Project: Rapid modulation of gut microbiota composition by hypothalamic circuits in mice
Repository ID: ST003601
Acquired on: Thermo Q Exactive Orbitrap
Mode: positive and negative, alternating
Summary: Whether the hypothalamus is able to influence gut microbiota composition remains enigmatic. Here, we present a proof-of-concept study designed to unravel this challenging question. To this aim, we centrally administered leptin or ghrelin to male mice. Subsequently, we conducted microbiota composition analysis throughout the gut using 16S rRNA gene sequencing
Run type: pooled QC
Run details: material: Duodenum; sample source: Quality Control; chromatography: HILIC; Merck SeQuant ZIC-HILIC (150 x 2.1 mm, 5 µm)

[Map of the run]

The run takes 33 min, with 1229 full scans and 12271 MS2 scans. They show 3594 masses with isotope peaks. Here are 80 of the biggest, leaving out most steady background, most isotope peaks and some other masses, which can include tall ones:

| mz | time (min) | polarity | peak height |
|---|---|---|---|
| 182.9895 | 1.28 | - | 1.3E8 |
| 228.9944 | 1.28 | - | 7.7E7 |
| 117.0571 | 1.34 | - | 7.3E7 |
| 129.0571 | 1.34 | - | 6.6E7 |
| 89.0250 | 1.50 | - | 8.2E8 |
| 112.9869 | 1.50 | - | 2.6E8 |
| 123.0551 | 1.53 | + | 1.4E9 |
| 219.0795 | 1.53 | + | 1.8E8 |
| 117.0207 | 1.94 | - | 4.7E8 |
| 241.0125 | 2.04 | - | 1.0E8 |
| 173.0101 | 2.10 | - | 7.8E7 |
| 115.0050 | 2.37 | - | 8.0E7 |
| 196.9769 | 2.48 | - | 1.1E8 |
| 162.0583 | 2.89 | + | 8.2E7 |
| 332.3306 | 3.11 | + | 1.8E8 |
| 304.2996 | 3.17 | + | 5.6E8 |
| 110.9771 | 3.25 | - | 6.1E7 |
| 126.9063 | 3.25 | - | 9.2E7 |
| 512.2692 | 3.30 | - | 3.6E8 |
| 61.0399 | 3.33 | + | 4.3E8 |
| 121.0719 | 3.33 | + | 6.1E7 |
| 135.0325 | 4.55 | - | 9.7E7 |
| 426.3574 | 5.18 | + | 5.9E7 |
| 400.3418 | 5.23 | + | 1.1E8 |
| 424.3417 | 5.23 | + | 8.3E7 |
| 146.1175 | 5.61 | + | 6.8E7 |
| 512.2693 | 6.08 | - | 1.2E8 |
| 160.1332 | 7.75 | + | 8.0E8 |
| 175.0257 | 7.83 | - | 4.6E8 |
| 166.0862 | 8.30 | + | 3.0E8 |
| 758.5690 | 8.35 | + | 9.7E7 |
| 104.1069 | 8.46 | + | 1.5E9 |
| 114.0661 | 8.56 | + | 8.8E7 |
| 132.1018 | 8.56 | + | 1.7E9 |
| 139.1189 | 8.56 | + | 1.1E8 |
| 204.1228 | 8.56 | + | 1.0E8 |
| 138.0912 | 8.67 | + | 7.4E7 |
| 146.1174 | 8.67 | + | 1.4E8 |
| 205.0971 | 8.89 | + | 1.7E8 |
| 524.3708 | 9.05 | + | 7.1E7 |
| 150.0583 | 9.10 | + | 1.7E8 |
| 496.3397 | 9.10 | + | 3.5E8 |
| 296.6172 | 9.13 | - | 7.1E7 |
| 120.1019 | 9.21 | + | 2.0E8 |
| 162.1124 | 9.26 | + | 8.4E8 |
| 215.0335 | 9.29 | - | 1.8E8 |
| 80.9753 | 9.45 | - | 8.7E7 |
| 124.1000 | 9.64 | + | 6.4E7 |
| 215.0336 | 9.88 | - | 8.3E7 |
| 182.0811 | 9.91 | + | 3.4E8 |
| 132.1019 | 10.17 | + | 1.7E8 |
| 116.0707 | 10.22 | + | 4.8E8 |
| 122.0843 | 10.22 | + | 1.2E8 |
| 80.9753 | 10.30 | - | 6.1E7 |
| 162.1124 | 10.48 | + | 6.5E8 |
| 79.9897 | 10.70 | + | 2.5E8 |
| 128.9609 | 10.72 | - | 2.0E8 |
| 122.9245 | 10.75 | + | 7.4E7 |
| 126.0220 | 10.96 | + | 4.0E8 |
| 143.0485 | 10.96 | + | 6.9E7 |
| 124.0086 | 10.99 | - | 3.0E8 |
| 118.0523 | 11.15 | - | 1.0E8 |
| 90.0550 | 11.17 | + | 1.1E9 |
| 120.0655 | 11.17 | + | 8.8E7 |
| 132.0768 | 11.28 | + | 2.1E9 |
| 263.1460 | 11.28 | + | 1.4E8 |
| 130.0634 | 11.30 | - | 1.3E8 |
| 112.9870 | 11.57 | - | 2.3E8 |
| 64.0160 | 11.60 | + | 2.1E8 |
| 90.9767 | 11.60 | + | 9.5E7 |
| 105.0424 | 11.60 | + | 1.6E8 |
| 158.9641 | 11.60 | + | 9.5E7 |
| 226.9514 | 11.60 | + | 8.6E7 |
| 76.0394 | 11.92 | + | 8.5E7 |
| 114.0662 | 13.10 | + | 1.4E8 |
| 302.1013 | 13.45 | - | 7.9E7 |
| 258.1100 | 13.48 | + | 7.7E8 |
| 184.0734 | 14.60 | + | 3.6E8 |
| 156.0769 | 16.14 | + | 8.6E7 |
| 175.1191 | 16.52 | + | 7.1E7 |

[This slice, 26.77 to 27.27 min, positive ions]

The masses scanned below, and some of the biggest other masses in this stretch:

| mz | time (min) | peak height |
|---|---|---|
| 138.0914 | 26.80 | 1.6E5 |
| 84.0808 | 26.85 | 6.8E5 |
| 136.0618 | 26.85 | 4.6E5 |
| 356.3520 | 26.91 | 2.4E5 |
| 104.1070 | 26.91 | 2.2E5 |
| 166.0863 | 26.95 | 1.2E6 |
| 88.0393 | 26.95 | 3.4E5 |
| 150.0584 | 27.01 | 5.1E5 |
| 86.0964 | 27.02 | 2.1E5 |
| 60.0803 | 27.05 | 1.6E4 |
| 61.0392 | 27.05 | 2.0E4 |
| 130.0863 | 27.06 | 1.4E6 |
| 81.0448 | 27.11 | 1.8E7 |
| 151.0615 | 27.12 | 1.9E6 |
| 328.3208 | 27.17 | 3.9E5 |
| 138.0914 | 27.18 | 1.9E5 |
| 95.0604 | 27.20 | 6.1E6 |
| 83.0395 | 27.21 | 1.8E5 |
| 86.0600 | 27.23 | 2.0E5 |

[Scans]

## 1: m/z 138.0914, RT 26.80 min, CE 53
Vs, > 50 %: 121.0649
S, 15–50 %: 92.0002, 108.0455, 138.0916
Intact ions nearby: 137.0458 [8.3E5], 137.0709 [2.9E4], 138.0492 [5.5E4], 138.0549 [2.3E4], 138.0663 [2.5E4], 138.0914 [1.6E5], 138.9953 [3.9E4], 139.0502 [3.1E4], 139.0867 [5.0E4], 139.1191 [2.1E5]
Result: Likely formula C8H11NO ([M+H]+, ion C8H12NO+).
Possible structures for C8H11NO [M+H]+ (probability):
Tyramine, NCCc1ccc(O)cc1: 27%
something else: 73%
Fragment ions:
108.0455 = C6H6NO+ loss of C2H6
121.0649 = C8H9O+ loss of NH3
138.0916 = C8H12NO+ (precursor)

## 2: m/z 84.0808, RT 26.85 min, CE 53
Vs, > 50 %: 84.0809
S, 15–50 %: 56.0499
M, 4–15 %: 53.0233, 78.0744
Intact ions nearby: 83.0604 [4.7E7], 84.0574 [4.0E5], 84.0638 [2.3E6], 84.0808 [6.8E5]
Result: The ion is C5H10N+. May be an in-source fragment.
Fragment ions:
56.0499 = C3H6N+ loss of C2H4
84.0809 = C5H10N+ (precursor)

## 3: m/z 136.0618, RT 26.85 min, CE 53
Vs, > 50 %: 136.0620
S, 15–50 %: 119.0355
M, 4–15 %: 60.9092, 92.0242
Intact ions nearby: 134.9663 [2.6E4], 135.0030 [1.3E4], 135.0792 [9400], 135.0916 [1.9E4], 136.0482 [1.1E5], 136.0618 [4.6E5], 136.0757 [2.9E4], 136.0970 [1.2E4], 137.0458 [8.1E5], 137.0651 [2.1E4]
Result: The ion is C5H6N5+.
Fragment ions:
92.0242 = C4H2N3+ loss of CH4N2
119.0355 = C5H3N4+ loss of NH3
136.0620 = C5H6N5+ (precursor)

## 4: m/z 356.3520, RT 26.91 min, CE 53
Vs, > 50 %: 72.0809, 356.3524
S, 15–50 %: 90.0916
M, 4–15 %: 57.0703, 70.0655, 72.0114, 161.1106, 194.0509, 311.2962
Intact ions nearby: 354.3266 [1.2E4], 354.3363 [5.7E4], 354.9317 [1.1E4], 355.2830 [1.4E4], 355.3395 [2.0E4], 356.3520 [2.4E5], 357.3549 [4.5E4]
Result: Likely formula C22H45NO2 ([M+H]+, ion C22H46NO2+). Likely class: Fatty Acyls.
Possible structures for C22H45NO2 [M+H]+ (probability):
2-(dimethylamino)ethyl octadecanoate, CCCCCCCCCCCCCCCCCC(=O)OCCN(C)C: 28%
1-(dimethylamino)ethyl octadecanoate, CCCCCCCCCCCCCCCCCC(=O)OC(C)N(C)C: 4%
something else: 68%
Fragment ions:
57.0703 = C4H9+
70.0655 = C4H8N+
72.0809 = C4H10N+
90.0916 = C4H12NO+
356.3524 = C22H46NO2+ (precursor)

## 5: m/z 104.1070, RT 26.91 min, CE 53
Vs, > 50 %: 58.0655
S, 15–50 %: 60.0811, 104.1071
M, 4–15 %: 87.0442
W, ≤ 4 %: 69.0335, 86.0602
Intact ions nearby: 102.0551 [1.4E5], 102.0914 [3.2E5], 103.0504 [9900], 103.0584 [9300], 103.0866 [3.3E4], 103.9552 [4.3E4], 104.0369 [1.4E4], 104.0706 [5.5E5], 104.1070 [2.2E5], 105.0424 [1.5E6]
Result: The ion is C5H14NO+. Likely class: Organonitrogen compounds.
Fragment ions:
58.0655 = C3H8N+ loss of C2H6O
60.0811 = C3H10N+ loss of C2H4O
104.1071 = C5H14NO+ (precursor)

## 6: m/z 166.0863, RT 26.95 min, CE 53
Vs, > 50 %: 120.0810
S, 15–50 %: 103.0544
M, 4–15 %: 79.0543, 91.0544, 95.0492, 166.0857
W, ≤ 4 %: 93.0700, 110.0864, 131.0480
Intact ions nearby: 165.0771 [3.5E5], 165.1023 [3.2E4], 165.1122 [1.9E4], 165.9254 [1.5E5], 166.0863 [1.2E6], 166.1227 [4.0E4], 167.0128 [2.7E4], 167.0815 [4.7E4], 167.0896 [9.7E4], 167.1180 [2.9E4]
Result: Neutral formula C9H11NO2 ([M+H]+); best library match Phenylalanine, SMILES NC(Cc1ccccc1)C(=O)O. Compound class: Organic acids and derivatives / Carboxylic acids and derivatives.
Fragment ions:
79.0543 = C6H7+ from *c1ccccc1
91.0544 = C7H7+ benzyl/tropylium
93.0700 = C7H9+ from *Cc1ccccc1
95.0492 = C6H7O+ loss of C3H5NO
103.0544 = C8H7+ loss of CH5NO2
120.0810 = C8H10N+ phenylalanine immonium
166.0857 = C9H12NO2+ (precursor)

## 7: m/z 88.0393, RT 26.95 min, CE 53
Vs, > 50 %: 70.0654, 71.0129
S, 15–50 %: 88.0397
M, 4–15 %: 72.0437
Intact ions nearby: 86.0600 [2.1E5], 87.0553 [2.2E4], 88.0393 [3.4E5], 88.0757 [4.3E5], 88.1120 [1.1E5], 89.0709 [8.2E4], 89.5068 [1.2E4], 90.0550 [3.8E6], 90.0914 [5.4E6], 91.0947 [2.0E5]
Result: The ion is C3H6NO2+.
Fragment ions:
71.0129 = C3H3O2+ loss of NH3
88.0397 = C3H6NO2+ (precursor)

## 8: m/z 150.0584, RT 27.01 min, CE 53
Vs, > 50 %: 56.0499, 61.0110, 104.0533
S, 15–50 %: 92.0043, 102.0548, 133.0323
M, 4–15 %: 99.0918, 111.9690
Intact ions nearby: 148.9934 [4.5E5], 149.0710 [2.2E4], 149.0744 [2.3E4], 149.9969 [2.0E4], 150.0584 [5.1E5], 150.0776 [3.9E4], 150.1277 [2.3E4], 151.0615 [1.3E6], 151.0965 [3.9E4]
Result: C5H11NO2S, seen as [M+H]+. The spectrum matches Methionine, CSCCC(N)C(=O)O (MSI level 2). A positional isomer or stereoisomer could give the same spectrum.
Fragment ions:
56.0499 = C3H6N+ loss of C2H6O2S
61.0110 = C2H5S+ loss of C3H7NO2
102.0548 = C4H8NO2+ loss of CH4S
104.0533 = C4H10NS+ loss of CH2O2
133.0323 = C5H9O2S+ loss of NH3

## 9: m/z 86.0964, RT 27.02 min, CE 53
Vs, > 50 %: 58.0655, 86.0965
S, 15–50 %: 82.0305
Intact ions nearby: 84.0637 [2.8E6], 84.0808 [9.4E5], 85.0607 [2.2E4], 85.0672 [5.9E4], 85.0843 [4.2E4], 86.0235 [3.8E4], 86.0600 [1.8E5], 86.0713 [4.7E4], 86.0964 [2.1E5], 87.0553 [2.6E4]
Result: The ion is C5H12N+. Another ion of the same compound would help confirm this.
Fragment ions:
58.0655 = C3H8N+ loss of C2H4
86.0965 = C5H12N+ (precursor)

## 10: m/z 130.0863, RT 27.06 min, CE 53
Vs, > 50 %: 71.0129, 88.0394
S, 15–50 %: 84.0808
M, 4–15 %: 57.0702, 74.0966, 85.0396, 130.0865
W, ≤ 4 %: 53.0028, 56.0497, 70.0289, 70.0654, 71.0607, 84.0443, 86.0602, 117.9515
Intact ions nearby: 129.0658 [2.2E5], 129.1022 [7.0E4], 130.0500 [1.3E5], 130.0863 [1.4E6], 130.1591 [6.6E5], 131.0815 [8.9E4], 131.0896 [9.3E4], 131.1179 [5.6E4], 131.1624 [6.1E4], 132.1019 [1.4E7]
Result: Likely formula C6H11NO2 ([M+H]+, ion C6H12NO2+).
Possible structures for C6H11NO2 [M+H]+ (probability):
CC(C)NC(=O)C=CO (in silico): 9%
3-propoxyprop-2-enamide, CCCOC=CC(N)=O: 3%
3-hydroxy-N-propylprop-2-enamide, CCCNC(=O)C=CO: 3%
something else: 85%
Fragment ions:
57.0702 = C4H9+ loss of C2H3NO2
71.0129 = C3H3O2+ loss of C3H9N
74.0966 = C4H12N+ loss of C2O2
84.0808 = C5H10N+ loss of CH2O2
88.0394 = C3H6NO2+ loss of C3H6
130.0865 = C6H12NO2+ (precursor)

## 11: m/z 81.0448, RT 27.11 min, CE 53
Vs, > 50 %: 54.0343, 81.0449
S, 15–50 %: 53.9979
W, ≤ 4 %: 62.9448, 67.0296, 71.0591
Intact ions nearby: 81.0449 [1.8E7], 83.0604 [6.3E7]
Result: Likely formula C4H4N2 ([M+H]+, ion C4H5N2+).
Fragment ions:
54.0343 = C3H4N+ loss of HCN
81.0449 = C4H5N2+ (precursor)

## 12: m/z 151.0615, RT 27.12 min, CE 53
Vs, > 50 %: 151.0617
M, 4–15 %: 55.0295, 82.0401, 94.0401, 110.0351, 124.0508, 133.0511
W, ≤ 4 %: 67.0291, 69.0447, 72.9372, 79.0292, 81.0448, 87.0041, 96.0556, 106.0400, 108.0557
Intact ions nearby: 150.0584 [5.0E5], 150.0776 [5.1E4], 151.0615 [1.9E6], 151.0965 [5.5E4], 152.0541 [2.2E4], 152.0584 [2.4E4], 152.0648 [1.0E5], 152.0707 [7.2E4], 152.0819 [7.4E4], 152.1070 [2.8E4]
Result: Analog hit: Hypoxanthine | O=c1[nH]cnc2[nH]cnc12 | [M+H]+ | delta +14.0157 | +CH2. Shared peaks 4, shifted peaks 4. Likely C6H6N4O, observed as [M+H]+. The link is tentative.
Fragment ions:
55.0295 = C2H3N2+ loss of C4H4N2O
67.0291 = C3H3N2+ loss of C3H4N2O
69.0447 = C3H5N2+ loss of C3H2N2O
79.0292 = C4H3N2+ loss of C2H4N2O
81.0448 = C4H5N2+ loss of C2H2N2O
82.0401 = C3H4N3+ loss of C3H3NO
94.0401 = C4H4N3+ loss of C2H3NO
96.0556 = C4H6N3+ loss of C2HNO
106.0400 = C5H4N3+ loss of CH3NO
108.0557 = C5H6N3+ loss of HNCO
110.0351 = C4H4N3O+ loss of C2H3N
124.0508 = C5H6N3O+ loss of HCN
133.0511 = C6H5N4+ loss of H2O
151.0617 = C6H7N4O+ (precursor)

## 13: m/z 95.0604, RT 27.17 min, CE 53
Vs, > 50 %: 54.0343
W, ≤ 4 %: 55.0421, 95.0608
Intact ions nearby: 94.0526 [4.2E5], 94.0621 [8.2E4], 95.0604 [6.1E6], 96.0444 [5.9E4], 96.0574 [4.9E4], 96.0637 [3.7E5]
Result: The ion is C5H7N2+. May be an in-source fragment.
Fragment ions:
54.0343 = C3H4N+ loss of C2H3N
95.0608 = C5H7N2+ (precursor)

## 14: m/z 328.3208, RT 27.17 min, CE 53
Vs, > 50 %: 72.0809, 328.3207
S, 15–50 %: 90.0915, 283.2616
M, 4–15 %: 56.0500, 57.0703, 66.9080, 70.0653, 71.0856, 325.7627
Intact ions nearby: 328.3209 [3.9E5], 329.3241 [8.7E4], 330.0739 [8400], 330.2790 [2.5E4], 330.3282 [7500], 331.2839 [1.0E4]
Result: Likely formula C20H41NO2 ([M+H]+, ion C20H42NO2+). Likely class: Fatty Acyls.
Possible structures for C20H41NO2 [M+H]+ (probability):
2-(dimethylamino)ethyl hexadecanoate, CCCCCCCCCCCCCCCC(=O)OCCN(C)C: 16%
1-(dimethylamino)ethyl hexadecanoate, CCCCCCCCCCCCCCCC(=O)OC(C)N(C)C: 9%
something else: 75%
Fragment ions:
56.0500 = C3H6N+
57.0703 = C4H9+
70.0653 = C4H8N+
71.0856 = C5H11+
72.0809 = C4H10N+
90.0915 = C4H12NO+
328.3207 = C20H42NO2+ (precursor)

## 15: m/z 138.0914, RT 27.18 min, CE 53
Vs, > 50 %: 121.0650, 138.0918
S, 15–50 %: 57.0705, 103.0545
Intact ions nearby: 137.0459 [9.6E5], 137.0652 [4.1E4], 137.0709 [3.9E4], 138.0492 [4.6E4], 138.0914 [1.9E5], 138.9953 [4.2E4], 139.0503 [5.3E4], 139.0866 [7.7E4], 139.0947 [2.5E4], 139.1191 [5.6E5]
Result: The ion is C8H12NO+.
Fragment ions:
57.0705 = C4H9+ loss of C4H3NO
103.0545 = C8H7+ loss of H2O + NH3
121.0650 = C8H9O+ loss of NH3
138.0918 = C8H12NO+ (precursor)

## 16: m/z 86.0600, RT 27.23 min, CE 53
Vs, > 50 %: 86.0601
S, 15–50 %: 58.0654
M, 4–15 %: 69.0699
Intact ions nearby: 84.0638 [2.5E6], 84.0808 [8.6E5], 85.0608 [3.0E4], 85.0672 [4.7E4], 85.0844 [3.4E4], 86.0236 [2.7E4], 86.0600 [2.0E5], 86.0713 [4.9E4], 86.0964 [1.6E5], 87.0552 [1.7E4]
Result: Likely formula C4H7NO ([M+H]+, ion C4H8NO+). The spectrum may be mixed.
Possible structures for C4H7NO [M+H]+ (probability):
2-Pyrrolidinone, OC1=NCCC1: 6%
1-(aziridin-1-yl)ethanone, CC(=O)N1CC1: 5%
Methacrylamide, C=C(C)C(N)=O: 4%
something else: 85%
Fragment ions:
58.0654 = C3H8N+ loss of CO
86.0601 = C4H8NO+ (precursor)

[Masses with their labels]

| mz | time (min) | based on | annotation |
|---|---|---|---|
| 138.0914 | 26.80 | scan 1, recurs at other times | probably C8H11NO [M+H]+ (perhaps background, or a peak's tail) |
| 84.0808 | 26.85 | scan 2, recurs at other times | C5H10N+ (perhaps background, or a peak's tail) |
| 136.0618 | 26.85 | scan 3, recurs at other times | C5H6N5+ (perhaps background, or a peak's tail) |
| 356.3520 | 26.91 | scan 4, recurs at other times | probably C22H45NO2 [M+H]+ (perhaps background, or a peak's tail) |
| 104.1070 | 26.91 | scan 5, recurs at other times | C5H14NO+ (perhaps background, or a peak's tail) |
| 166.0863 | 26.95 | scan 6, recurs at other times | putatively Phenylalanine, C9H11NO2 [M+H]+ (perhaps background, or a peak's tail) |
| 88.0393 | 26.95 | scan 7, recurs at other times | C3H6NO2+ (perhaps background, or a peak's tail) |
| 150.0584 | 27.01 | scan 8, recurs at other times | putatively Methionine, C5H11NO2S [M+H]+ (perhaps background, or a peak's tail) |
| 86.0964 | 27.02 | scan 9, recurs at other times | probably C5H12N+ (perhaps background, or a peak's tail) |
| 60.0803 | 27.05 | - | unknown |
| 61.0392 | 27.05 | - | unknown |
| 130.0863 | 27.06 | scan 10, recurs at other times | probably C6H11NO2 [M+H]+ (perhaps background, or a peak's tail) |
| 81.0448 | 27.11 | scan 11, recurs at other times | probably C4H4N2 [M+H]+ (perhaps background, or a peak's tail) |
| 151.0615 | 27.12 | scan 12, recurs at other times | probably C6H6N4O [M+H]+ (perhaps background, or a peak's tail) |
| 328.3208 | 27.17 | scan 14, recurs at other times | probably C20H41NO2 [M+H]+ (perhaps background, or a peak's tail) |
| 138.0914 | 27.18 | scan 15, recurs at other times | C8H12NO+ (perhaps background, or a peak's tail) |
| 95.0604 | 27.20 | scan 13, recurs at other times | C5H7N2+ (perhaps background, or a peak's tail) |
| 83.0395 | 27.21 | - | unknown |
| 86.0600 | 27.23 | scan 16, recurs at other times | probably C4H7NO [M+H]+ (the spectrum may be mixed) (perhaps background, or a peak's tail) |